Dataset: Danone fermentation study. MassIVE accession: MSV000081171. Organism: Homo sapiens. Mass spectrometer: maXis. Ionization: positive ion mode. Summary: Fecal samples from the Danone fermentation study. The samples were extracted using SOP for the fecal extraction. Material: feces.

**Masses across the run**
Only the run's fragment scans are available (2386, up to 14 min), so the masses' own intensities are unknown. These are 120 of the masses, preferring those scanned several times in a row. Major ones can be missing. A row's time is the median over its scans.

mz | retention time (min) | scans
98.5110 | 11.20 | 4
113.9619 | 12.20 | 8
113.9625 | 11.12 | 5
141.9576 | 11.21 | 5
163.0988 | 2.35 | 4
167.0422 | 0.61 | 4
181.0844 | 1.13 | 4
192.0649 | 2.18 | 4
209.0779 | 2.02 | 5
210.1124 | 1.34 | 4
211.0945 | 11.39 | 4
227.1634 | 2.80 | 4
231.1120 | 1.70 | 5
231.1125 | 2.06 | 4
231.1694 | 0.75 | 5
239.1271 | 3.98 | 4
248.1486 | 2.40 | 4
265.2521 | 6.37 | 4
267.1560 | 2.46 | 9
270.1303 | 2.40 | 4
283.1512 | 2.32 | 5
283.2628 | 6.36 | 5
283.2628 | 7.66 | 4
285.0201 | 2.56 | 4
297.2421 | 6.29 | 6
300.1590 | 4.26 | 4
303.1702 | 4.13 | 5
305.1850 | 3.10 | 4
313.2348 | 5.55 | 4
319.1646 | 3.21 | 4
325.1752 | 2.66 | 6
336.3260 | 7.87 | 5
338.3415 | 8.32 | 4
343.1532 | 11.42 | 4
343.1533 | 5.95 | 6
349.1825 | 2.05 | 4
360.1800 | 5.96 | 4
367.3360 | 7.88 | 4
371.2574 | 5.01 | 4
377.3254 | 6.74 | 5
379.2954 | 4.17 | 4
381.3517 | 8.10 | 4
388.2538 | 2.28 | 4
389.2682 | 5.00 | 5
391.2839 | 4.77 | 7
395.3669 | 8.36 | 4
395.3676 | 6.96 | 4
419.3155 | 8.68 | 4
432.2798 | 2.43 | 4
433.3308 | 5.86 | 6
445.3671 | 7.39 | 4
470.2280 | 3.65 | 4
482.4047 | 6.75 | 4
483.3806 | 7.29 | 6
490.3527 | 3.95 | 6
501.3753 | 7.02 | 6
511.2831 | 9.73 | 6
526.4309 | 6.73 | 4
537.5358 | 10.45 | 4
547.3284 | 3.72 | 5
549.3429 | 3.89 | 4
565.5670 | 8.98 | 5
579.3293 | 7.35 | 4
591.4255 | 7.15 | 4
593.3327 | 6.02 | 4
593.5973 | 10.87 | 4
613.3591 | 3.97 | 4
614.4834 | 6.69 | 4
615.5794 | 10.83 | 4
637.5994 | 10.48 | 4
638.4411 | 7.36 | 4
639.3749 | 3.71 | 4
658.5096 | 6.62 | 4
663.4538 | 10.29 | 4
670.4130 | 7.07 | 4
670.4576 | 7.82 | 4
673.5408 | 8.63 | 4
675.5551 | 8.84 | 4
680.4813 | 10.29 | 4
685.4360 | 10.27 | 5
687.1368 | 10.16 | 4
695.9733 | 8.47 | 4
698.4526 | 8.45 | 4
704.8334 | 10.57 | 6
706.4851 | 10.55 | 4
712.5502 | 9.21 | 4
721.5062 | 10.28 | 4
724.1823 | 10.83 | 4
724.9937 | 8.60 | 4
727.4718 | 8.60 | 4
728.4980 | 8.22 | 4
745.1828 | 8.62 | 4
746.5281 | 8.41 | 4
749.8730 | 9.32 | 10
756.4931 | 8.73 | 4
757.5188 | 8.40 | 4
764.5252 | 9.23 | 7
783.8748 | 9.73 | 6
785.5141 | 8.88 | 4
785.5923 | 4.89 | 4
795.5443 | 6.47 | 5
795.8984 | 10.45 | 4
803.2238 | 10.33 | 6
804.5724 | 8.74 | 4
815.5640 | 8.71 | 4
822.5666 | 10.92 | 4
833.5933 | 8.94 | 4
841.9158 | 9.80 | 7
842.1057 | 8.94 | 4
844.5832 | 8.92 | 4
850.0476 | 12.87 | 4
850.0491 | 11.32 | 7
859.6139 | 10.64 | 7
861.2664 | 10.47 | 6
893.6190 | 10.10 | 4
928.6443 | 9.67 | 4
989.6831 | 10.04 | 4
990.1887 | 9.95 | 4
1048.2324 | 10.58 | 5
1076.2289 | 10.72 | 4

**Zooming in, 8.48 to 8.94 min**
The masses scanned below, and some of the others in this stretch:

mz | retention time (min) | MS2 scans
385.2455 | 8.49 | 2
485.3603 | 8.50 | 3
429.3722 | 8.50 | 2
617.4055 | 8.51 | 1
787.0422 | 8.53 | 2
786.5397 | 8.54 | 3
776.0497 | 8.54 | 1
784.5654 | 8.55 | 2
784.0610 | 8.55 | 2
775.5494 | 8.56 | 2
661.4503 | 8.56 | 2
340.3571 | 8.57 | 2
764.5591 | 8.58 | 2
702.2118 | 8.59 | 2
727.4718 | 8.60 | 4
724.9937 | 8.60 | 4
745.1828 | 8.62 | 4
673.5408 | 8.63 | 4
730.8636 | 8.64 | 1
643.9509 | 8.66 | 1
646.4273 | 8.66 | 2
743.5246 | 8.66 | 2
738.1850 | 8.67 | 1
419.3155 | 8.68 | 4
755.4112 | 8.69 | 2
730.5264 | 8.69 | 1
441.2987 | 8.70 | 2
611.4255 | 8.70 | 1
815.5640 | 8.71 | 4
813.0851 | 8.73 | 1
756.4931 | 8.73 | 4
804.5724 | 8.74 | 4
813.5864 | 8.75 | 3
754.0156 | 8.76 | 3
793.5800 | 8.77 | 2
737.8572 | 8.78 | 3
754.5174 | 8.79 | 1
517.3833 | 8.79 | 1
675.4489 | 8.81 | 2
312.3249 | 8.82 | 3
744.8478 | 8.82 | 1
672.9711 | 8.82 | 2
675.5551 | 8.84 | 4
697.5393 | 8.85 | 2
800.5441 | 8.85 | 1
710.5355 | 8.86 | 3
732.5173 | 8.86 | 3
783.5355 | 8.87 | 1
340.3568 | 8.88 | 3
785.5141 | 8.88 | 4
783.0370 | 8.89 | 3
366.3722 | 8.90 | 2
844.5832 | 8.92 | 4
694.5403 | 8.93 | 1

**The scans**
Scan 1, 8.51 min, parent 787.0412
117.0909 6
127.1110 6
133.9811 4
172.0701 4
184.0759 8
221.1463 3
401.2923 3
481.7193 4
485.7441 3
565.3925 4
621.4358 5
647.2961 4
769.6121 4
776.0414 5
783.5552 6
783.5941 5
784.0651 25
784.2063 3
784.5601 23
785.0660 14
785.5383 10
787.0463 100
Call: By mass alone: 172.0701 C6H10N3O3+, 127.1110 C8H15O+, 117.0909 C6H13O2+.

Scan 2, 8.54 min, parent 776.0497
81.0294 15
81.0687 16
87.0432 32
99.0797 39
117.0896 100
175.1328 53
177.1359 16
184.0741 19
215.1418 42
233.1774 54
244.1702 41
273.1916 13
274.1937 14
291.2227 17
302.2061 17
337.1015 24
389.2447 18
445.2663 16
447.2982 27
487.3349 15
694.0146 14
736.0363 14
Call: By mass alone: 99.0797 C6H11O+, 87.0432 C4H7O2+.

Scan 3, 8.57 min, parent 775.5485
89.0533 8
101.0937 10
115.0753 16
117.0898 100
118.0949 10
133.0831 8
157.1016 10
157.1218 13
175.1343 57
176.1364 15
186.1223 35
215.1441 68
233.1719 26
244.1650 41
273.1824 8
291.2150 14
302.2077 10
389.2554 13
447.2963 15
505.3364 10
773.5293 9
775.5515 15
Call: By mass alone: 157.1218 C9H17O2+, 115.0753 C6H11O2+.

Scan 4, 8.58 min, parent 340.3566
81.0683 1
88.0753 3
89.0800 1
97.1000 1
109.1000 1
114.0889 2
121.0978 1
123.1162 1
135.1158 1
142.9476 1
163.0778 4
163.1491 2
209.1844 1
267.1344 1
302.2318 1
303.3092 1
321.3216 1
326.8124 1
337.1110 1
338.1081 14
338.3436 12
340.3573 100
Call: Tentative composition C22H46NO+. This scan alone may not settle the call.

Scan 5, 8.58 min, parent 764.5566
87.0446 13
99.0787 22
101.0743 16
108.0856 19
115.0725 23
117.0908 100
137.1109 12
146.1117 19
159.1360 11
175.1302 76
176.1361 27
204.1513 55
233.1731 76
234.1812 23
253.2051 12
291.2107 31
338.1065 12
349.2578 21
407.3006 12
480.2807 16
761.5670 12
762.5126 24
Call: Tentative composition C44H79NO7P+. This scan alone may not settle the call.

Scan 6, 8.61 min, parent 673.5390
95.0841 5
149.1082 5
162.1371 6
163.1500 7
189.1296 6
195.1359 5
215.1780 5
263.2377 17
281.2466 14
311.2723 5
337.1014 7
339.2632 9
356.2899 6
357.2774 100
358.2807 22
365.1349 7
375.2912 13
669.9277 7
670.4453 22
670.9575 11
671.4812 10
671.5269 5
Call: Likely CCCCCCCCC=CCCCCCCCC(=O)OC1CCC2(C)C(C1)CC(O)C1C2CC(O)C2(C)C(C(C)CCC(=O)O)CCC12 or a close isomer (C42H72O6, [M+H]+).
Fragment ions:
- m/z 95.0841 C7H11+
- m/z 195.1359 C12H19O2+
- m/z 215.1780 C16H23+
- m/z 281.2466 C18H33O2+
- m/z 311.2723 C23H35+
- m/z 357.2774 C24H37O2+

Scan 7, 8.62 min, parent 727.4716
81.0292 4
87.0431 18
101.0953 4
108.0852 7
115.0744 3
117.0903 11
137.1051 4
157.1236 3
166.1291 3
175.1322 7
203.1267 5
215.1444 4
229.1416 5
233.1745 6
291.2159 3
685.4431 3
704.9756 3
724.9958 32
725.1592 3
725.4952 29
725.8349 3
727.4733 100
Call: By mass alone: 117.0903 C6H13O2+, 115.0744 C6H11O2+, 101.0953 C6H13O+, 87.0431 C4H7O2+.

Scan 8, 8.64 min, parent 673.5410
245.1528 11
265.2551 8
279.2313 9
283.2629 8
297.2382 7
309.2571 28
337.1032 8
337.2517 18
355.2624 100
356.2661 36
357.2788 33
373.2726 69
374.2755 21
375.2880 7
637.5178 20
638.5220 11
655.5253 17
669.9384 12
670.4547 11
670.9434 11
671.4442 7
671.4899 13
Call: Likely formula C42H72O6 ([M+H]+, ion C42H73O6+).
Fragment ions:
- m/z 245.1528 C16H21O2+
- m/z 279.2313 C18H31O2+
- m/z 309.2571 C23H33+
- m/z 337.2517 C24H33O+
- m/z 355.2624 C24H35O2+
- m/z 373.2726 C24H37O3+
- m/z 375.2880 C24H39O3+
- m/z 637.5178 C42H69O4+ (2 H2O lost)
- m/z 638.5220 C42H70O4+•
- m/z 655.5253 C42H71O5+ (H2O lost)

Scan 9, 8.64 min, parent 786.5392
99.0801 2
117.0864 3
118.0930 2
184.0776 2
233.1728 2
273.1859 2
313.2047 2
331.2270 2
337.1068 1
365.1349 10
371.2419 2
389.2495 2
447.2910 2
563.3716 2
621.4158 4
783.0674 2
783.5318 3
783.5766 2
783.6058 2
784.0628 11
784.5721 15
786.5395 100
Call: Tentative composition C44H78NNaO7P+. This ion alone may not settle the call.

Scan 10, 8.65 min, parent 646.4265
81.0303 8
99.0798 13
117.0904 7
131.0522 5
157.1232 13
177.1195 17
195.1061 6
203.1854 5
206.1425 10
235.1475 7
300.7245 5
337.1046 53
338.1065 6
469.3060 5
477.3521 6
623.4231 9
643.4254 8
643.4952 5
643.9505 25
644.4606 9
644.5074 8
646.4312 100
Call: By mass alone: 117.0904 C6H13O2+, 99.0798 C6H11O+.

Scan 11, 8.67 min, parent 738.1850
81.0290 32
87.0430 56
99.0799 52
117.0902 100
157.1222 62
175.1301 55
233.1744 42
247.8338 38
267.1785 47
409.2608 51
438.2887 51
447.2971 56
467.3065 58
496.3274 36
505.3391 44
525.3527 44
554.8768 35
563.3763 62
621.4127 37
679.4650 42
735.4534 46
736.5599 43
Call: By mass alone: 117.0902 C6H13O2+, 99.0799 C6H11O+, 87.0430 C4H7O2+.

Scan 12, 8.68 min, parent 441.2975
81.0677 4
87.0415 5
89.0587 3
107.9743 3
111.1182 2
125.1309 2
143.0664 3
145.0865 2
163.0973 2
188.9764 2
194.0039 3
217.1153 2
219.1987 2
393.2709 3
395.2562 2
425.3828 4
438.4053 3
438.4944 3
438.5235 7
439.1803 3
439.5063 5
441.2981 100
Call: By mass alone: 89.0587 C4H9O2+. Possible markers: 89.0587 (polyethylene glycol unit).

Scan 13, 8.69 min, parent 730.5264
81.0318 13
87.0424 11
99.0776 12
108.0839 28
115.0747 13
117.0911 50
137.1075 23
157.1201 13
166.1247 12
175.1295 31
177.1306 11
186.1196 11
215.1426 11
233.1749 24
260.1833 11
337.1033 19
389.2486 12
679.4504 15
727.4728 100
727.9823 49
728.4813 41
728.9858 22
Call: By mass alone: 115.0747 C6H11O2+.

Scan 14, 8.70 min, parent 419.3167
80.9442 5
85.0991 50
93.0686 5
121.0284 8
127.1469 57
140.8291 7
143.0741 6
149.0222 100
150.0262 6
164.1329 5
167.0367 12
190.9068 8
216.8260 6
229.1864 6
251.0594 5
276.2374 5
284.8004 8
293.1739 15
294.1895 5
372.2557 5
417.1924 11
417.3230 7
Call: Likely formula C26H42O4 ([M+H]+, ion C26H43O4+).
Possible structures for C26H42O4 [M+H]+ (probability):
- Diisononyl phthalate, CC(C)CCCCCCOC(=O)c1ccccc1C(=O)OCCCCCCC(C)C 6%
- Dinonyl phthalate, CCCCCCCCCOC(=O)c1ccccc1C(=O)OCCCCCCCCC 4%
- Octyl decyl phthalate, CCCCCCCCCCOC(=O)c1ccccc1C(=O)OCCCCCCCC 4%
- Bis(3,5,5-trimethylhexyl) phthalate, CC(CCOC(=O)c1ccccc1C(=O)OCCC(C)CC(C)(C)C)CC(C)(C)C 3%
- something else 83%
Fragment ions:
- m/z 93.0686 C7H9+
- m/z 121.0284 C7H5O2+
- m/z 127.1469 C9H19+
- m/z 149.0222 C8H5O3+
- m/z 293.1739 C17H25O4+ (C9H18 lost)

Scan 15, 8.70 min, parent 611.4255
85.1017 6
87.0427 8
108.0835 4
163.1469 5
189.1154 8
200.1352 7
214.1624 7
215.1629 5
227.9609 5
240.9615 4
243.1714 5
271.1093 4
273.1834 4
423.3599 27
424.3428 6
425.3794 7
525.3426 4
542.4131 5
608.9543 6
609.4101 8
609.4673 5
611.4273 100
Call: Tentative composition C36H60NaO6+. This scan alone may not settle the call.

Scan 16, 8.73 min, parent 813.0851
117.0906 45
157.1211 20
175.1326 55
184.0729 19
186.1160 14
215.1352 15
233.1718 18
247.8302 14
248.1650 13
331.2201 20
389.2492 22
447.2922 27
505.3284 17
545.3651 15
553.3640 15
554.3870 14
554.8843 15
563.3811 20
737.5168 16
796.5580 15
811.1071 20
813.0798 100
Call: By mass alone: 157.1211 C9H17O2+, 117.0906 C6H13O2+.

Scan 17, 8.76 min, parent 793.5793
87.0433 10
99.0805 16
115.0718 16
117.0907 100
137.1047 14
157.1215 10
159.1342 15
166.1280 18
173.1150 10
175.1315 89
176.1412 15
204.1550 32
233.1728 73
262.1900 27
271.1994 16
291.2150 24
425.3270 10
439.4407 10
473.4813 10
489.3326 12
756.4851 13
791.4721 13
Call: By mass alone: 157.1215 C9H17O2+, 117.0907 C6H13O2+, 99.0805 C6H11O+, 87.0433 C4H7O2+.

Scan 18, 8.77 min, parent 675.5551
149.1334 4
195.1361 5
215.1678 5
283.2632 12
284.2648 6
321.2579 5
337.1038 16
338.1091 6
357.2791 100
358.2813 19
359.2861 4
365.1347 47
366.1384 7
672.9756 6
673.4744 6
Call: Tentative composition C42H75O6+. This scan alone may not settle the call.

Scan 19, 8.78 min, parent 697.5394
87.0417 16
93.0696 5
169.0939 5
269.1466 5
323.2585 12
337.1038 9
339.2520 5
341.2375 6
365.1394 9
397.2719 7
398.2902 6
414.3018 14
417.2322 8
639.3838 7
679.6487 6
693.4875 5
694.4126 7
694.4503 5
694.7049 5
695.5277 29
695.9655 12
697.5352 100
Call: Tentative composition C42H74NaO6+. This ion alone may not settle the call.

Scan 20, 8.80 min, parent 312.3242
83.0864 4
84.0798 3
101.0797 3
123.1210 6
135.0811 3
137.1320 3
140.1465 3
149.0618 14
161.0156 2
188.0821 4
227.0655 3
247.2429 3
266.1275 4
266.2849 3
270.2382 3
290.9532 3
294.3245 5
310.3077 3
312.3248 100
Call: Tentative composition C20H42NO+. This scan alone may not settle the call.

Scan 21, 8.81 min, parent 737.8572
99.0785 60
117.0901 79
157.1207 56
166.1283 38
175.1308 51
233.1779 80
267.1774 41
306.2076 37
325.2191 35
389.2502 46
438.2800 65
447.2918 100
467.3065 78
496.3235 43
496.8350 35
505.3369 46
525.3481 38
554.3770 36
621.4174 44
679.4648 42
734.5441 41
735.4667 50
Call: By mass alone: 117.0901 C6H13O2+.

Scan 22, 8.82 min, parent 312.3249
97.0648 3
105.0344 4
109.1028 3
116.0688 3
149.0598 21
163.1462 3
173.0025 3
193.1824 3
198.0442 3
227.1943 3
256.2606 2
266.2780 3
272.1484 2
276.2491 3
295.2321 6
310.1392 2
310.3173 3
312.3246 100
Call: Tentative composition C20H42NO+. This scan alone may not settle the call.

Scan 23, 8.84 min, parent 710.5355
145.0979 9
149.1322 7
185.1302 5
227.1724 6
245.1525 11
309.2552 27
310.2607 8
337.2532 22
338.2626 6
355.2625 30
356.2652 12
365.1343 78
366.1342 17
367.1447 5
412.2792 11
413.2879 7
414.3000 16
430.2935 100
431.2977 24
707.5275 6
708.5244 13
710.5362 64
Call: By mass alone: 149.1322 C11H17+.

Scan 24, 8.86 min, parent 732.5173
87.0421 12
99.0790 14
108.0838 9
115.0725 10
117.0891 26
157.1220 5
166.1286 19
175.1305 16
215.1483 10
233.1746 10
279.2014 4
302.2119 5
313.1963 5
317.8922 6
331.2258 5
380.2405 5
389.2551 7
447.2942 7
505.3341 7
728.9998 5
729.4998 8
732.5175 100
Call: Tentative composition C44H71NNaO6+. This ion alone may not settle the call.

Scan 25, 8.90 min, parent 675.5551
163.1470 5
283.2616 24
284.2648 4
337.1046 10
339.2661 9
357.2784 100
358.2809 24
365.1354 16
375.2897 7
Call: Likely formula C42H74O6 ([M+H]+, ion C42H75O6+).

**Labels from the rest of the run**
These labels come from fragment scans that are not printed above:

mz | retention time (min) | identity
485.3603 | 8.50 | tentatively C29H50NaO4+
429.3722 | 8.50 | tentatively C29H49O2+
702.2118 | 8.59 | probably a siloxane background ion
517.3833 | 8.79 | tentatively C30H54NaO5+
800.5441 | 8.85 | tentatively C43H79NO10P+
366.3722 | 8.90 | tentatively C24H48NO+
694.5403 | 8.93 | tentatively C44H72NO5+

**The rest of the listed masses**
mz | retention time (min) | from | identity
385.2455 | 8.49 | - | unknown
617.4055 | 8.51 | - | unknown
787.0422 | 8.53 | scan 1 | unknown
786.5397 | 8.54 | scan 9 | tentatively C44H78NNaO7P+
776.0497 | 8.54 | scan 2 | unknown
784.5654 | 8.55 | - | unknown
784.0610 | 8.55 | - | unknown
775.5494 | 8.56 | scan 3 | unknown
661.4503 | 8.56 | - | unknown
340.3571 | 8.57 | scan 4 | tentatively C22H46NO+
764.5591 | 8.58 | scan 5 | tentatively C44H79NO7P+
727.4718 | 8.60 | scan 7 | unknown
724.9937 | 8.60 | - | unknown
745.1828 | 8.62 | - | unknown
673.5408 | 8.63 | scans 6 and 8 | likely CCCCCCCCC=CCCCCCCCC(=O)OC1CCC2(C)C(C1)CC(O)C1C2CC(O)C2(C)C(C(C)CCC(=O)O)CCC12 or an isomer, C42H72O6 [M+H]+
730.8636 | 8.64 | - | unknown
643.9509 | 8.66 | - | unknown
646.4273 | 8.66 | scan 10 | unknown
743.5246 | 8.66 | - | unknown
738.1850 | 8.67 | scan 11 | unknown
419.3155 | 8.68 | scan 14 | probably C26H42O4 [M+H]+
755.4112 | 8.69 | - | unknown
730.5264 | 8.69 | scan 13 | unknown
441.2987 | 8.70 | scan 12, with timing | probably [M+Na]+ of the molecule that gives 419.3155 (C26H42O4)
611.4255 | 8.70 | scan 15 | tentatively C36H60NaO6+
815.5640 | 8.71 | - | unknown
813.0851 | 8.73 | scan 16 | unknown
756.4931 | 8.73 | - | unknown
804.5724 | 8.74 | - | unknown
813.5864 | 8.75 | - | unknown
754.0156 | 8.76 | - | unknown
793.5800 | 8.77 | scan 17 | unknown
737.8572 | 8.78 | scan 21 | unknown
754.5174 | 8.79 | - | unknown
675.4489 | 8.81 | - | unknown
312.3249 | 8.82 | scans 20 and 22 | tentatively C20H42NO+
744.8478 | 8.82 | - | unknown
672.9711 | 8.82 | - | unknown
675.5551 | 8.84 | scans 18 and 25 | probably C42H74O6 [M+H]+
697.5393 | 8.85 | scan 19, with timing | probably [M+Na]+ of the molecule that gives 675.5551 (C42H74O6)
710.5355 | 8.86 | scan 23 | unknown
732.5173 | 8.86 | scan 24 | tentatively C44H71NNaO6+
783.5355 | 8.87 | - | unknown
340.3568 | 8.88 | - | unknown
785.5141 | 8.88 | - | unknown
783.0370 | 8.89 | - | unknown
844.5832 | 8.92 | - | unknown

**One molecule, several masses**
- At 8.68 min, 2 masses probably come from one molecule, C26H42O4: 419.3155 [M+H]+ and 441.2987 [M+Na]+.
- At 8.84 min, 2 masses probably come from one molecule, C42H74O6: 675.5551 [M+H]+ and 697.5393 [M+Na]+.